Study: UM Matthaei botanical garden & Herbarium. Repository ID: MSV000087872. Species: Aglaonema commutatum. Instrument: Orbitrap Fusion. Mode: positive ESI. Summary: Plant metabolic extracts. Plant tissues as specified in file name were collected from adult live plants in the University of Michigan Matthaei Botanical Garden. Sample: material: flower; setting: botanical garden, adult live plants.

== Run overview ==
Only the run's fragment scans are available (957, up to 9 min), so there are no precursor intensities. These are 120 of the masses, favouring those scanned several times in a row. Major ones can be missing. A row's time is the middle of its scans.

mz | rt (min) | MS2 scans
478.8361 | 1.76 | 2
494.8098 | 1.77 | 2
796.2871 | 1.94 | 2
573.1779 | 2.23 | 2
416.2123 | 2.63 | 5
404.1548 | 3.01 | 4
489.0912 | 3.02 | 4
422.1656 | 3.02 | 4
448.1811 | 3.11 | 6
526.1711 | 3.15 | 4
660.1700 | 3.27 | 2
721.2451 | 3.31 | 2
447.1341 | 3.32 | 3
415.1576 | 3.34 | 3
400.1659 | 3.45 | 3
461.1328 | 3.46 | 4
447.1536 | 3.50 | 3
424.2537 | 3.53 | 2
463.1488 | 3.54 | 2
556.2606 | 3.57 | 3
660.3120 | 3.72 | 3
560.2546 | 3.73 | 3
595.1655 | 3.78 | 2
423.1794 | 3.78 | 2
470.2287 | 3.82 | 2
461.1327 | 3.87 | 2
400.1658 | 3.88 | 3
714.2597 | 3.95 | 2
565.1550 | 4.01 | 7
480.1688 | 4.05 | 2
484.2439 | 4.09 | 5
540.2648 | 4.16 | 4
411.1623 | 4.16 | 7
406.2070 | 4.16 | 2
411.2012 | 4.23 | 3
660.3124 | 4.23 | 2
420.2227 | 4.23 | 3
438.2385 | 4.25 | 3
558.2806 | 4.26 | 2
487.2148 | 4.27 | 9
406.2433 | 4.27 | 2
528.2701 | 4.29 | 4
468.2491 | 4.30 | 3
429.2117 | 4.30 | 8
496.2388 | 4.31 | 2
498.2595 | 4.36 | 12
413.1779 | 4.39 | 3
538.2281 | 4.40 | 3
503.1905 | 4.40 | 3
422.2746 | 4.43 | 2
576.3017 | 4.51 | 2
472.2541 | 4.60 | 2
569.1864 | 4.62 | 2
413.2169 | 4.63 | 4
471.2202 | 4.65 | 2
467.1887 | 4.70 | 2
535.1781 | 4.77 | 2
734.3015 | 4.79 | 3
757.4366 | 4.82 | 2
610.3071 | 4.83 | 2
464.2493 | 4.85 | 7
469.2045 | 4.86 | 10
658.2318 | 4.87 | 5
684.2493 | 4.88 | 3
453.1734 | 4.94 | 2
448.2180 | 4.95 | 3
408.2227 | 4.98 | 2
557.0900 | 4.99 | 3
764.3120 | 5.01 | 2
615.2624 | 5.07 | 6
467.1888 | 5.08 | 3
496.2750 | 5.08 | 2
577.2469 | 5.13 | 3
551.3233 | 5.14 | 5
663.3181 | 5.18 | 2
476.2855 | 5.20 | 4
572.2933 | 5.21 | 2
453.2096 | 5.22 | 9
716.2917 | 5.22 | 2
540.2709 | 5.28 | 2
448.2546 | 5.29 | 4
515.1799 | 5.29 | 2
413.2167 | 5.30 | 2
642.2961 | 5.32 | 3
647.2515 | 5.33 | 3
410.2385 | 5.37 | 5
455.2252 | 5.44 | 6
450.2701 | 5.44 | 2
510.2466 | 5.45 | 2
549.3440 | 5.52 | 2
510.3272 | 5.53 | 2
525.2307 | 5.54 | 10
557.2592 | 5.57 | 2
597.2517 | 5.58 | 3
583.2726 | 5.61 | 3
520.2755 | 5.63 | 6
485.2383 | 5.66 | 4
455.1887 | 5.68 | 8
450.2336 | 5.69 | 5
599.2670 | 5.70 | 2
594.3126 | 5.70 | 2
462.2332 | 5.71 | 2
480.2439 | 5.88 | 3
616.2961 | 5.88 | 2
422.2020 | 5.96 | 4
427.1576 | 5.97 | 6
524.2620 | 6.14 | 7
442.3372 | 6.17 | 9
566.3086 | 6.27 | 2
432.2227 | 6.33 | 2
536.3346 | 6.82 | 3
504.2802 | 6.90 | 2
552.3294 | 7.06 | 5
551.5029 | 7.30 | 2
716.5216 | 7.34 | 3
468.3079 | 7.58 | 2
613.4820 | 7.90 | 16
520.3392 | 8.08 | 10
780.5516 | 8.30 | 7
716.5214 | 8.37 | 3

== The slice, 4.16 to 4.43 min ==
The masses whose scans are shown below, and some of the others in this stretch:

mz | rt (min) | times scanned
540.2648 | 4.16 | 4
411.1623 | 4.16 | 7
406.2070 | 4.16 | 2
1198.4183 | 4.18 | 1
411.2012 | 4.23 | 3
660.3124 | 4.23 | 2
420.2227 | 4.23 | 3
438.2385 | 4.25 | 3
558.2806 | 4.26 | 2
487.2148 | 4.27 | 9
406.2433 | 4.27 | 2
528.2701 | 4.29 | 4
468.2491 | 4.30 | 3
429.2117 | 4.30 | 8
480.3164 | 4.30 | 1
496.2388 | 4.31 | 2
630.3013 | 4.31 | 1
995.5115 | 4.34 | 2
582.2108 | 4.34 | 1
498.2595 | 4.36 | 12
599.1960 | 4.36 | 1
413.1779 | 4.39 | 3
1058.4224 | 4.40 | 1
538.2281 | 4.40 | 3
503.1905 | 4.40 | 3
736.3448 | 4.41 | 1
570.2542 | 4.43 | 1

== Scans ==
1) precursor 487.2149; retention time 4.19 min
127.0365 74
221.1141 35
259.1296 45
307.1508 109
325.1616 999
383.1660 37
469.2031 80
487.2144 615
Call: Ion C21H36NaO11+, likely [M+Na]+ of C21H36O11; structure open.

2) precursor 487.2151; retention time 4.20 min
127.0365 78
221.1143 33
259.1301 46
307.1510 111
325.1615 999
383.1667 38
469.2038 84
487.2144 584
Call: Ion C21H36NaO11+, likely [M+Na]+ of C21H36O11; structure open.

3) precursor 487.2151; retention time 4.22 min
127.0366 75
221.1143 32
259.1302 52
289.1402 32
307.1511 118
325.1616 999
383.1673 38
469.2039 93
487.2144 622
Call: Ion C21H36NaO11+, likely [M+Na]+ of C21H36O11; structure open.

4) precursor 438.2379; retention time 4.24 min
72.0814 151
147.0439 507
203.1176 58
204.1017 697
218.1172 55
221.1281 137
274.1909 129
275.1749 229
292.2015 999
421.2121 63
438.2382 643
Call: Level 3: C25H31N3O4 | [M+H]+ | Dicoumaroyl Spermidine or isomer | O=C(C=Cc1ccc(O)cc1)NCCCCNCCCNC(=O)C=Cc1ccc(O)cc1. Class: Benzene and substituted derivatives.

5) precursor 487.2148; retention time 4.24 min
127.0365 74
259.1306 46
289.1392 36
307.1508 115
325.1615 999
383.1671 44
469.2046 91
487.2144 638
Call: Ion C21H36NaO11+, likely [M+Na]+ of C21H36O11; structure open.

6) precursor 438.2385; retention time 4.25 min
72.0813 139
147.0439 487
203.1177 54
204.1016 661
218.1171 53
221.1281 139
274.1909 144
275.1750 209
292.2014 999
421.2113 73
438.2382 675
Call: Formula C25H31N3O4, ion [M+H]+. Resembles Dicoumaroyl Spermidine (O=C(C=Cc1ccc(O)cc1)NCCCCNCCCNC(=O)C=Cc1ccc(O)cc1) but not peak for peak; possibly an isomer. Class: Benzene and substituted derivatives.

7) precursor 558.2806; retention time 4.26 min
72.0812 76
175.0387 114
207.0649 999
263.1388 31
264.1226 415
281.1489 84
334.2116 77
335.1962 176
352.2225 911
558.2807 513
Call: Tentatively N(1),N(8)-bis(sinapoyl)-spermidine, COc1cc(C=CC(=O)NCCCCNCCCNC(=O)C=Cc2cc(OC)c(O)c(OC)c2)cc(OC)c1O (C29H39N3O8, [M+H]+).
Possible structures for C29H39N3O8 [M+H]+ (probability):
N(1),N(8)-bis(sinapoyl)-spermidine, COc1cc(C=CC(=O)NCCCCNCCCNC(=O)C=Cc2cc(OC)c(O)c(OC)c2)cc(OC)c1O: 0.54
COc1cc(C=CC(=O)NCCCCN(CCCN)C(=O)C=Cc2cc(OC)c(O)c(OC)c2)cc(OC)c1O: 0.11
COc1cc(C=CC(=O)NCCCN(CCCCN)C(=O)C=Cc2cc(OC)c(O)c(OC)c2)cc(OC)c1O: 0.09
other: 0.26

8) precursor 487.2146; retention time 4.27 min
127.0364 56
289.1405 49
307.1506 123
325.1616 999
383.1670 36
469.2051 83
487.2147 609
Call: Ion C21H36NaO11+, likely [M+Na]+ of C21H36O11; structure open.

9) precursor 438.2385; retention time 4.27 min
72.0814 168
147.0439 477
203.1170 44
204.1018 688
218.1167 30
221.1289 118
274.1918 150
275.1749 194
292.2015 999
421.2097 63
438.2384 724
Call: Formula C25H31N3O4, ion [M+H]+. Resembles Dicoumaroyl Spermidine (O=C(C=Cc1ccc(O)cc1)NCCCCNCCCNC(=O)C=Cc1ccc(O)cc1) but not peak for peak; possibly an isomer. Belongs to Benzene and substituted derivatives.

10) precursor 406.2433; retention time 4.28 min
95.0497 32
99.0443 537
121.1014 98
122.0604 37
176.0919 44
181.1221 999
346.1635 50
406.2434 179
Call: Ion C19H36NO8+, likely [M+NH4]+ of C19H32O8; structure open. This scan alone may not settle the call.

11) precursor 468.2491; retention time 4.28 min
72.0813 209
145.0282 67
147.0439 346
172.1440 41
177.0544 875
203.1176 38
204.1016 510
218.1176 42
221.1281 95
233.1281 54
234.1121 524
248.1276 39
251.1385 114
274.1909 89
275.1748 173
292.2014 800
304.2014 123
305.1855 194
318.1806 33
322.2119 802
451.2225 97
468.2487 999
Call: Composition C26H34N3O5+; not identified further.

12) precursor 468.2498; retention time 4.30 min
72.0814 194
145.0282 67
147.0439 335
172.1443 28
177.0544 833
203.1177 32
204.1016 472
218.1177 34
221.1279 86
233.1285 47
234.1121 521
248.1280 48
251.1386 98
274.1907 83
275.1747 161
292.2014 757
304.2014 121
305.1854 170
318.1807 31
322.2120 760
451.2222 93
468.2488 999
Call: Composition C26H34N3O5+; not identified further.

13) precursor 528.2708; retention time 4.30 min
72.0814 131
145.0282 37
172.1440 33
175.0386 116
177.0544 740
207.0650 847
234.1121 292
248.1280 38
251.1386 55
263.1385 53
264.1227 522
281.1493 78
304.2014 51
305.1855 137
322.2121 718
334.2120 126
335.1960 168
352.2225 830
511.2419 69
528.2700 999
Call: Composition C28H38N3O7+; not identified further.

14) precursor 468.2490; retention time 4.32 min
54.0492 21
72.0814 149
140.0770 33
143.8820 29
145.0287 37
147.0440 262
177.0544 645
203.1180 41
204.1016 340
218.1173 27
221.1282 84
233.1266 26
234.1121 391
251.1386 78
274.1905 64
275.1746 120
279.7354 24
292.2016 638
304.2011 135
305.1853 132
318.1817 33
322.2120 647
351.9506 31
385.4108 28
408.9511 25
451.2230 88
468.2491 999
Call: Composition C26H34N3O5+; not identified further.

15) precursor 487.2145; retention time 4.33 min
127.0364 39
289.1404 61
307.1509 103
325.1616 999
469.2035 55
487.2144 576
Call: Ion C21H36NaO11+, likely [M+Na]+ of C21H36O11; structure open.

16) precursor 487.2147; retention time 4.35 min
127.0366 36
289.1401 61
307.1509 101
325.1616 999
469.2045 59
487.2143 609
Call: Ion C21H36NaO11+, likely [M+Na]+ of C21H36O11; structure open.

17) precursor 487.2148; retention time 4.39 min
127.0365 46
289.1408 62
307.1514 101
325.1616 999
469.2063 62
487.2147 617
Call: Ion C21H36NaO11+, likely [M+Na]+ of C21H36O11; structure open.

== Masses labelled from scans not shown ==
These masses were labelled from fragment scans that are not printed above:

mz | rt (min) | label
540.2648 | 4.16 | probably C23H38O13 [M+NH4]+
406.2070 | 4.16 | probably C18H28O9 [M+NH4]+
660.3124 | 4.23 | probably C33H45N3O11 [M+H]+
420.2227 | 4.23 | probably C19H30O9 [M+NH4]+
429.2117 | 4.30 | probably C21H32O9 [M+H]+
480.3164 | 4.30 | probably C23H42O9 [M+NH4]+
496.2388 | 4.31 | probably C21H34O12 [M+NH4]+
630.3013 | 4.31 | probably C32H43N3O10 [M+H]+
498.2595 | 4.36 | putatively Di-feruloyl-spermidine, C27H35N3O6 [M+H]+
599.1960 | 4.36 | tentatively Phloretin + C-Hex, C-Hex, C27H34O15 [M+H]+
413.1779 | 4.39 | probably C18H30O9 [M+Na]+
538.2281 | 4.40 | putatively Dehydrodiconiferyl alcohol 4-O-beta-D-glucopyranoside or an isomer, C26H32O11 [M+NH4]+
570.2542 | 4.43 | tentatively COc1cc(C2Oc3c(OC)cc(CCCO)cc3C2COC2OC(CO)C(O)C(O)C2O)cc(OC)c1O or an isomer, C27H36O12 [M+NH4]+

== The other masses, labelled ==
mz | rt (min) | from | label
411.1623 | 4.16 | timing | probably [M+Na]+ of the molecule that gives 406.2070 (C18H28O9)
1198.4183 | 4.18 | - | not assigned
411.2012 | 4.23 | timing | probably [M+H-H2O]+ of the molecule that gives 429.2117 (C21H32O9)
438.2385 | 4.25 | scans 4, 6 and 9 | tentatively Dicoumaroyl Spermidine or an isomer, C25H31N3O4 [M+H]+
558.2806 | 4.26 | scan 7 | tentatively N(1),N(8)-bis(sinapoyl)-spermidine, C29H39N3O8 [M+H]+
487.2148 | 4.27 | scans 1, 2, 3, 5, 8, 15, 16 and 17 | probably C21H36O11 [M+Na]+
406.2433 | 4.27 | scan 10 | probably C19H32O8 [M+NH4]+
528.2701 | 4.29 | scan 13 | C28H38N3O7+
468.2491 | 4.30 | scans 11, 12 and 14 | C26H34N3O5+
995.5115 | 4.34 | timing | probably [2M+H]+ of the molecule that gives 498.2595 (putatively Di-feruloyl-spermidine)
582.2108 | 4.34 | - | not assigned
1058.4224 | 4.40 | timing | probably [2M+NH4]+ of the molecule that gives 538.2281 (C26H32O11)
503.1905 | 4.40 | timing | probably [M+H-H2O]+ of the molecule that gives 538.2281 (C26H32O11)
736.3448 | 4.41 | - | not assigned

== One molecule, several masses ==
- At 4.16 min, 2 masses probably come from one molecule, C18H28O9: 406.2070 [M+NH4]+ and 411.1623 [M+Na]+.
- At 4.30 min, 2 masses probably come from one molecule, C21H32O9: 429.2117 [M+H]+ and 411.2012 [M+H-H2O]+.
- At 4.36 min, 2 masses probably come from one molecule, putatively Di-feruloyl-spermidine (C27H35N3O6): 498.2595 [M+H]+ and 995.5115 [2M+H]+.
- At 4.40 min, 3 masses probably come from one molecule, putatively Dehydrodiconiferyl alcohol 4-O-beta-D-glucopyranoside or an isomer (C26H32O11): 538.2281 [M+NH4]+, 503.1905 [M+H-H2O]+ and 1058.4224 [2M+NH4]+.